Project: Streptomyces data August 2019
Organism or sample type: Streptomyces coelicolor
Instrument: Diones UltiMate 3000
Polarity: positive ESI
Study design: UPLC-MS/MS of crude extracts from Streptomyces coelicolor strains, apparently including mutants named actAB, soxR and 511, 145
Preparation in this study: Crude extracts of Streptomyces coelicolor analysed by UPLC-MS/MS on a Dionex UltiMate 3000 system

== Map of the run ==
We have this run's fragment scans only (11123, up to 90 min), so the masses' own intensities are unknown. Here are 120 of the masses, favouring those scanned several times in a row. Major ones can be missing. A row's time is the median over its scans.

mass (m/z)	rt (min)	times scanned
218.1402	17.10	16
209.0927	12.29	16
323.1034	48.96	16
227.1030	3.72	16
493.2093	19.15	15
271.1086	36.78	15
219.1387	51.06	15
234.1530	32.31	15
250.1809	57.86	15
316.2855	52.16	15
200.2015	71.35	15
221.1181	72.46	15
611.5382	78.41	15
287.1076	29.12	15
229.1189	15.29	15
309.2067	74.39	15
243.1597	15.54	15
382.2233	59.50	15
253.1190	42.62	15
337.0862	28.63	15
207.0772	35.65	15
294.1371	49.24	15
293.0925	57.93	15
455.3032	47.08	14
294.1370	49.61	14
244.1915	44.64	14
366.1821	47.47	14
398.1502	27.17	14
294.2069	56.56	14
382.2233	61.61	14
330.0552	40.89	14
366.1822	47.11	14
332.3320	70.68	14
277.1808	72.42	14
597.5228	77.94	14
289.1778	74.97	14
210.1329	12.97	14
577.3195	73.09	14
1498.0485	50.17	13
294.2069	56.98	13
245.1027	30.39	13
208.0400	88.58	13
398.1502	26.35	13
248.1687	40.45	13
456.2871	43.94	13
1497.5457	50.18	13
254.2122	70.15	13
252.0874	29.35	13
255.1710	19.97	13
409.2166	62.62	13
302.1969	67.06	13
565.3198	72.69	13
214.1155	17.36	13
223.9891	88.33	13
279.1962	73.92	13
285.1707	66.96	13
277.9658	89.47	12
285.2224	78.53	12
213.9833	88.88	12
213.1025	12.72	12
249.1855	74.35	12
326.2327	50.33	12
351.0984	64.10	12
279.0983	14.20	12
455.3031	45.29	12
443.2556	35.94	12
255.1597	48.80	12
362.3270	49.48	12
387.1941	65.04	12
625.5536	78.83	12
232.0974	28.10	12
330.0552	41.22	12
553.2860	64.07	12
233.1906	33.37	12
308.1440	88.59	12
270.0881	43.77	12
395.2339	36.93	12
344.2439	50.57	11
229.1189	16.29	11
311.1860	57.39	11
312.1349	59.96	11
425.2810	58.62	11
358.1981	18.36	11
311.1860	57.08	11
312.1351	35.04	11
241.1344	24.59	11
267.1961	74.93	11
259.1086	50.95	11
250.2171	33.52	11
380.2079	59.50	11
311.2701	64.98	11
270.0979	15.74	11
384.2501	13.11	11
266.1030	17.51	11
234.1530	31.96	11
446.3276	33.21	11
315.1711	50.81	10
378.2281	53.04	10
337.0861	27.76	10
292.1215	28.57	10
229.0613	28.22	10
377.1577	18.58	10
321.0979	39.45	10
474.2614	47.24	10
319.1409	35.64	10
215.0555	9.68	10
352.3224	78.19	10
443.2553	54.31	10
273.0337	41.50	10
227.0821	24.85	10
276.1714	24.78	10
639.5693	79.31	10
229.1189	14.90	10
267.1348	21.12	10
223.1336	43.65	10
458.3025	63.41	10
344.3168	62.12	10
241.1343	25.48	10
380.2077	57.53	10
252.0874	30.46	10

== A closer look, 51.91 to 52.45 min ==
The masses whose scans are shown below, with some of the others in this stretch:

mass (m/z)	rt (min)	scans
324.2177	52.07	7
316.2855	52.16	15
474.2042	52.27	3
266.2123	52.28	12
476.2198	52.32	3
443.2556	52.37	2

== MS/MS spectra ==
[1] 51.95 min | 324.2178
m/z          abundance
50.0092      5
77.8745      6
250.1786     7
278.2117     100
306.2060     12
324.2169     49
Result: Likely formula C18H29NO4 ([M+H]+, ion C18H30NO4+). Estimated probability 0.72.
Chance of each structure for C18H29NO4 [M+H]+: JA-L-Ile, CCC=CCC1C(=O)CCC1CC(=O)NC(C(=O)O)C(C)CC: 47%; CCC=CCC1C(=O)CCC1CC(=O)NC(CC(C)C)C(=O)O: 10%; O=C(O)C(O)C1(CN2CC3(CCCCC3)CC2=O)CCCCC1 (in silico): 3%; other: 40%
Fragment ions: 278.2117: C17H28NO2+; 306.2060: C18H28NO3+; 324.2169: C18H30NO4+ precursor

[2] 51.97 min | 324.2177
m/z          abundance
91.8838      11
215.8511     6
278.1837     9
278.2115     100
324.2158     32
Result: Composition C18H30NO4+; not identified further. Estimated probability 0.97.
Chance of each structure for C18H29NO4 [M+H]+: JA-L-Ile, CCC=CCC1C(=O)CCC1CC(=O)NC(C(=O)O)C(C)CC: 28%; other: 72%
Fragment ions: 278.2115: C17H28NO2+; 324.2158: C18H30NO4+ precursor

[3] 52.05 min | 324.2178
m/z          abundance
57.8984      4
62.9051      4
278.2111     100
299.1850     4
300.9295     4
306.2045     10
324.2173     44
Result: Composition C18H30NO4+; not identified further. Estimated probability 0.92.
Chance of each structure for C18H29NO4 [M+H]+: JA-L-Ile, CCC=CCC1C(=O)CCC1CC(=O)NC(C(=O)O)C(C)CC: 49%; CCC=CCC1C(=O)CCC1CC(=O)NC(CC(C)C)C(=O)O: 8%; other: 43%
Fragment ions: 278.2111: C17H28NO2+; 324.2173: C18H30NO4+ precursor

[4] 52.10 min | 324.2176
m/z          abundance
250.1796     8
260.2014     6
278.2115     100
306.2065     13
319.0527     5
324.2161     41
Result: Composition C18H30NO4+; not identified further. Estimated probability 1.00.
Fragment ions: 250.1796: C15H24NO2+; 260.2014: C17H26NO+; 278.2115: C17H28NO2+; 306.2065: C18H28NO3+; 324.2161: C18H30NO4+ precursor

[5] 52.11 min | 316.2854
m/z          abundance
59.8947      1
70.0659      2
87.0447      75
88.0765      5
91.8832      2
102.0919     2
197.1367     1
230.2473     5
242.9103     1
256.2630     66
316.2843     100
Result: [M+H]+ of C18H37NO3; a weak lead is 2-[dodecyl(2-hydroxyethyl)amino]ethyl acetate, CCCCCCCCCCCCN(CCO)CCOC(C)=O or something close to it. Estimated probability 0.59.
Fragment ions: 87.0447: C4H7O2+; 88.0765: C4H10NO+; 230.2473: C14H32NO+; 256.2630: C16H34NO+; 316.2843: C18H38NO3+ precursor

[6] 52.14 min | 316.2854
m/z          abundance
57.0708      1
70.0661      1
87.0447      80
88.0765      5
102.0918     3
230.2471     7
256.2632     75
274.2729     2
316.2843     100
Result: [M+H]+ of C18H37NO3; a weak lead is 2-[dodecyl(2-hydroxyethyl)amino]ethyl acetate, CCCCCCCCCCCCN(CCO)CCOC(C)=O or something close to it. Estimated probability 0.59.
Fragment ions: 87.0447: C4H7O2+; 88.0765: C4H10NO+; 102.0918: C5H12NO+; 230.2471: C14H32NO+; 256.2632: C16H34NO+; 316.2843: C18H38NO3+ precursor

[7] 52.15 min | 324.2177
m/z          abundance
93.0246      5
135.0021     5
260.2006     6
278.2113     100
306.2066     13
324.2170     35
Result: Composition C18H30NO4+; not identified further. Estimated probability 1.00.
Fragment ions: 260.2006: C17H26NO+; 278.2113: C17H28NO2+; 306.2066: C18H28NO3+; 324.2170: C18H30NO4+ precursor

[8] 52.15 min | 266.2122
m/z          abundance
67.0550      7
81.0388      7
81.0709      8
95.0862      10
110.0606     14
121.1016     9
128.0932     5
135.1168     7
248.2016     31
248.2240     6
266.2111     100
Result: Likely formula C16H27NO2 ([M+H]+, ion C16H28NO2+). Estimated probability 0.71.
Fragment ions: 67.0550: C5H7+; 81.0709: C6H9+; 95.0862: C7H11+; 110.0606: C6H8NO+; 121.1016: C9H13+; 135.1168: C10H15+; 248.2016: C16H26NO+; 266.2111: C16H28NO2+ precursor

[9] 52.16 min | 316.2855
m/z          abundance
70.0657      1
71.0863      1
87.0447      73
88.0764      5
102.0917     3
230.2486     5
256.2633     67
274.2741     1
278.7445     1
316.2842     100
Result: [M+H]+ of C18H37NO3; a weak lead is 2-[dodecyl(2-hydroxyethyl)amino]ethyl acetate, CCCCCCCCCCCCN(CCO)CCOC(C)=O or something close to it. Estimated probability 0.59.
Fragment ions: 87.0447: C4H7O2+; 88.0764: C4H10NO+; 230.2486: C14H32NO+; 256.2633: C16H34NO+; 316.2842: C18H38NO3+ precursor

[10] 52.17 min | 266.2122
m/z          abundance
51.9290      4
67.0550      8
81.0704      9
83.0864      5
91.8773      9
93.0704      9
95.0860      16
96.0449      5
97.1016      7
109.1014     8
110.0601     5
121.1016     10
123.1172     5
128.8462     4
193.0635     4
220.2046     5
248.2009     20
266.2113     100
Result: Composition C16H28NO2+; not identified further. Estimated probability 0.98.
Fragment ions: 67.0550: C5H7+; 81.0704: C6H9+; 83.0864: C6H11+; 93.0704: C7H9+; 95.0860: C7H11+; 96.0449: C5H6NO+; 97.1016: C7H13+; 109.1014: C8H13+; 110.0601: C6H8NO+; 121.1016: C9H13+; 123.1172: C9H15+; 248.2009: C16H26NO+; 266.2113: C16H28NO2+ precursor

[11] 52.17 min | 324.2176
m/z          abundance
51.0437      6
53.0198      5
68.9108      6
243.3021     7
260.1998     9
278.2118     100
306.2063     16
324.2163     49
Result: Composition C18H30NO4+; not identified further. Estimated probability 1.00.
Fragment ions: 278.2118: C17H28NO2+; 306.2063: C18H28NO3+; 324.2163: C18H30NO4+ precursor

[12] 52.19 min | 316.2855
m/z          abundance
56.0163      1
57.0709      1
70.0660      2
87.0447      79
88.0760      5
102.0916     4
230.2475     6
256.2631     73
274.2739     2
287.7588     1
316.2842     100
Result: [M+H]+ of C18H37NO3; a weak lead is 2-[dodecyl(2-hydroxyethyl)amino]ethyl acetate, CCCCCCCCCCCCN(CCO)CCOC(C)=O or something close to it. Estimated probability 0.59.
Fragment ions: 87.0447: C4H7O2+; 88.0760: C4H10NO+; 102.0916: C5H12NO+; 230.2475: C14H32NO+; 256.2631: C16H34NO+; 316.2842: C18H38NO3+ precursor

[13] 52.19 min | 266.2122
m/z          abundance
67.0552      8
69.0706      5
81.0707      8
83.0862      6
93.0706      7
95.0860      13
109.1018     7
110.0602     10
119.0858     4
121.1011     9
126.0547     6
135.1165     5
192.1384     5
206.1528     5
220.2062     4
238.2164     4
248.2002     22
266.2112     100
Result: Composition C16H28NO2+; not identified further. Estimated probability 1.00.
Fragment ions: 67.0552: C5H7+; 69.0706: C5H9+; 81.0707: C6H9+; 83.0862: C6H11+; 93.0706: C7H9+; 95.0860: C7H11+; 109.1018: C8H13+; 110.0602: C6H8NO+; 119.0858: C9H11+; 121.1011: C9H13+; 126.0547: C6H8NO2+; 135.1165: C10H15+; 192.1384: C12H18NO+; 220.2062: C15H26N+; 238.2164: C15H28NO+; 248.2002: C16H26NO+; 266.2112: C16H28NO2+ precursor

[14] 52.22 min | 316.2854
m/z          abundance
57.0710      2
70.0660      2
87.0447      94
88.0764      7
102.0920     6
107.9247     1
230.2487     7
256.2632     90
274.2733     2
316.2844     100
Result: [M+H]+ of C18H37NO3; a weak lead is 2-[dodecyl(2-hydroxyethyl)amino]ethyl acetate, CCCCCCCCCCCCN(CCO)CCOC(C)=O or something close to it. Estimated probability 0.59.
Fragment ions: 87.0447: C4H7O2+; 88.0764: C4H10NO+; 102.0920: C5H12NO+; 230.2487: C14H32NO+; 256.2632: C16H34NO+; 316.2844: C18H38NO3+ precursor

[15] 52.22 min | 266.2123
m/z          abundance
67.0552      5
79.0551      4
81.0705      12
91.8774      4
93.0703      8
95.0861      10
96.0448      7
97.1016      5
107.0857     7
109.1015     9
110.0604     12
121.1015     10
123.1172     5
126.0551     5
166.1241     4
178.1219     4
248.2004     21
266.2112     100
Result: Composition C16H28NO2+; not identified further. Estimated probability 1.00.
Fragment ions: 67.0552: C5H7+; 79.0551: C6H7+; 81.0705: C6H9+; 93.0703: C7H9+; 95.0861: C7H11+; 96.0448: C5H6NO+; 97.1016: C7H13+; 107.0857: C8H11+; 109.1015: C8H13+; 110.0604: C6H8NO+; 121.1015: C9H13+; 123.1172: C9H15+; 126.0551: C6H8NO2+; 178.1219: C11H16NO+; 248.2004: C16H26NO+; 266.2112: C16H28NO2+ precursor

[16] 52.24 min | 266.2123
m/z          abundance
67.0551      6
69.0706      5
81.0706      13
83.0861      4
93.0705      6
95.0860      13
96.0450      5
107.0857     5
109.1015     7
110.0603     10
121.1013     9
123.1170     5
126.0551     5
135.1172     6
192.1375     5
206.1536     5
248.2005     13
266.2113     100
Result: Composition C16H28NO2+; not identified further. Estimated probability 1.00.
Fragment ions: 67.0551: C5H7+; 69.0706: C5H9+; 81.0706: C6H9+; 83.0861: C6H11+; 93.0705: C7H9+; 95.0860: C7H11+; 96.0450: C5H6NO+; 107.0857: C8H11+; 109.1015: C8H13+; 110.0603: C6H8NO+; 121.1013: C9H13+; 123.1170: C9H15+; 126.0551: C6H8NO2+; 135.1172: C10H15+; 206.1536: C13H20NO+; 248.2005: C16H26NO+; 266.2113: C16H28NO2+ precursor

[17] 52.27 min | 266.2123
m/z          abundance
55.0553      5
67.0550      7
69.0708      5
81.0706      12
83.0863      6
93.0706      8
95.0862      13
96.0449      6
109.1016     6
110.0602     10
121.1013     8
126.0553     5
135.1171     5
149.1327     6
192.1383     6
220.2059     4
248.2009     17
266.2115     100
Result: Composition C16H28NO2+; not identified further. Estimated probability 1.00.
Fragment ions: 55.0553: C4H7+; 67.0550: C5H7+; 69.0708: C5H9+; 81.0706: C6H9+; 83.0863: C6H11+; 93.0706: C7H9+; 95.0862: C7H11+; 96.0449: C5H6NO+; 109.1016: C8H13+; 110.0602: C6H8NO+; 121.1013: C9H13+; 126.0553: C6H8NO2+; 135.1171: C10H15+; 149.1327: C11H17+; 192.1383: C12H18NO+; 220.2059: C15H26N+; 248.2009: C16H26NO+; 266.2115: C16H28NO2+ precursor

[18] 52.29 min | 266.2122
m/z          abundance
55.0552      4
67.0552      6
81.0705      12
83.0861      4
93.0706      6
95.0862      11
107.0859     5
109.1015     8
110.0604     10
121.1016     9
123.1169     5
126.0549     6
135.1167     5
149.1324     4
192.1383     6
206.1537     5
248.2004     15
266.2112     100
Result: Composition C16H28NO2+; not identified further. Estimated probability 1.00.
Fragment ions: 55.0552: C4H7+; 67.0552: C5H7+; 81.0705: C6H9+; 83.0861: C6H11+; 93.0706: C7H9+; 95.0862: C7H11+; 107.0859: C8H11+; 109.1015: C8H13+; 110.0604: C6H8NO+; 121.1016: C9H13+; 123.1169: C9H15+; 126.0549: C6H8NO2+; 135.1167: C10H15+; 149.1324: C11H17+; 192.1383: C12H18NO+; 206.1537: C13H20NO+; 248.2004: C16H26NO+; 266.2112: C16H28NO2+ precursor

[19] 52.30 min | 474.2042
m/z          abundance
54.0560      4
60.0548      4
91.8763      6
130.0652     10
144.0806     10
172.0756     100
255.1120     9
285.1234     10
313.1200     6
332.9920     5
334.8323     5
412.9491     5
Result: Tentative composition C27H28N3O5+. Estimated probability 0.53.
Fragment ions: 130.0652: C9H8N+; 144.0806: C10H10N+; 172.0756: C11H10NO+; 285.1234: C16H17N2O3+

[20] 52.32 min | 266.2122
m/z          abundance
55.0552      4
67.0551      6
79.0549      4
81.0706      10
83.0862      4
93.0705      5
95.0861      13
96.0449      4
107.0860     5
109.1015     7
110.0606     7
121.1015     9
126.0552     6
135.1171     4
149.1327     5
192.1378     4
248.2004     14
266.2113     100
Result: Composition C16H28NO2+; not identified further. Estimated probability 1.00.
Fragment ions: 55.0552: C4H7+; 67.0551: C5H7+; 79.0549: C6H7+; 81.0706: C6H9+; 83.0862: C6H11+; 93.0705: C7H9+; 95.0861: C7H11+; 96.0449: C5H6NO+; 107.0860: C8H11+; 109.1015: C8H13+; 110.0606: C6H8NO+; 121.1015: C9H13+; 126.0552: C6H8NO2+; 135.1171: C10H15+; 149.1327: C11H17+; 192.1378: C12H18NO+; 248.2004: C16H26NO+; 266.2113: C16H28NO2+ precursor

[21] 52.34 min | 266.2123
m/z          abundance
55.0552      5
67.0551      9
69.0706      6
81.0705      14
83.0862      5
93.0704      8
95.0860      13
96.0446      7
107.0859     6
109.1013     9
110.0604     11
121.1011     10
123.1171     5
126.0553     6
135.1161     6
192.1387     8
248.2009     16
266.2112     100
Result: Composition C16H28NO2+; not identified further. Estimated probability 1.00.
Fragment ions: 55.0552: C4H7+; 67.0551: C5H7+; 69.0706: C5H9+; 81.0705: C6H9+; 83.0862: C6H11+; 93.0704: C7H9+; 95.0860: C7H11+; 96.0446: C5H6NO+; 107.0859: C8H11+; 109.1013: C8H13+; 110.0604: C6H8NO+; 121.1011: C9H13+; 123.1171: C9H15+; 126.0553: C6H8NO2+; 135.1161: C10H15+; 192.1387: C12H18NO+; 248.2009: C16H26NO+; 266.2112: C16H28NO2+ precursor

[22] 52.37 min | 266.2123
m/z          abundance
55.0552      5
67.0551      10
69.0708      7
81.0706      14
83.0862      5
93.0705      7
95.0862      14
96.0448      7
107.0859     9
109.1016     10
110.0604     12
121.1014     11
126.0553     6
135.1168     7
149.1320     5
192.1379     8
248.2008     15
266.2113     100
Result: Composition C16H28NO2+; not identified further. Estimated probability 1.00.
Fragment ions: 55.0552: C4H7+; 67.0551: C5H7+; 69.0708: C5H9+; 81.0706: C6H9+; 83.0862: C6H11+; 93.0705: C7H9+; 95.0862: C7H11+; 96.0448: C5H6NO+; 107.0859: C8H11+; 109.1016: C8H13+; 110.0604: C6H8NO+; 121.1014: C9H13+; 126.0553: C6H8NO2+; 135.1168: C10H15+; 149.1320: C11H17+; 192.1379: C12H18NO+; 248.2008: C16H26NO+; 266.2113: C16H28NO2+ precursor

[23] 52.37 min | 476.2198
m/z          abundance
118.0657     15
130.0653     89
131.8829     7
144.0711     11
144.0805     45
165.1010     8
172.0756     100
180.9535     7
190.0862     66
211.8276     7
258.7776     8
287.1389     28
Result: Tentative composition C27H30N3O5+. Estimated probability 0.55.
Fragment ions: 118.0657: C8H8N+; 130.0653: C9H8N+; 144.0805: C10H10N+; 172.0756: C11H10NO+; 190.0862: C11H12NO2+; 287.1389: C16H19N2O3+

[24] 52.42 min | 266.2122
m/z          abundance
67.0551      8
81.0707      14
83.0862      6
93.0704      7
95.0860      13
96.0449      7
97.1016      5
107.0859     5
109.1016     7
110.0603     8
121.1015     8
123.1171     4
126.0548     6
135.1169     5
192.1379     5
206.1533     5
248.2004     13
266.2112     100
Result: Composition C16H28NO2+; not identified further. Estimated probability 1.00.
Fragment ions: 67.0551: C5H7+; 81.0707: C6H9+; 83.0862: C6H11+; 93.0704: C7H9+; 95.0860: C7H11+; 96.0449: C5H6NO+; 97.1016: C7H13+; 107.0859: C8H11+; 109.1016: C8H13+; 110.0603: C6H8NO+; 121.1015: C9H13+; 123.1171: C9H15+; 126.0548: C6H8NO2+; 135.1169: C10H15+; 192.1379: C12H18NO+; 206.1533: C13H20NO+; 248.2004: C16H26NO+; 266.2112: C16H28NO2+ precursor

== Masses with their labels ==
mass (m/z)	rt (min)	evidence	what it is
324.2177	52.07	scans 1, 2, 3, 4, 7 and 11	probably C18H29NO4 [M+H]+
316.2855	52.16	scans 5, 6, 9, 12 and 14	tentatively 2-[dodecyl(2-hydroxyethyl)amino]ethyl acetate or an isomer, C18H37NO3 [M+H]+, usually a lab contaminant
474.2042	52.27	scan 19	tentatively C27H28N3O5+
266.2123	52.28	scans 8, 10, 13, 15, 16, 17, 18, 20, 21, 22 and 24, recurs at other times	probably C16H27NO2 [M+H]+ (perhaps background, or a peak's tail)
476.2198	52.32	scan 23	tentatively C27H30N3O5+
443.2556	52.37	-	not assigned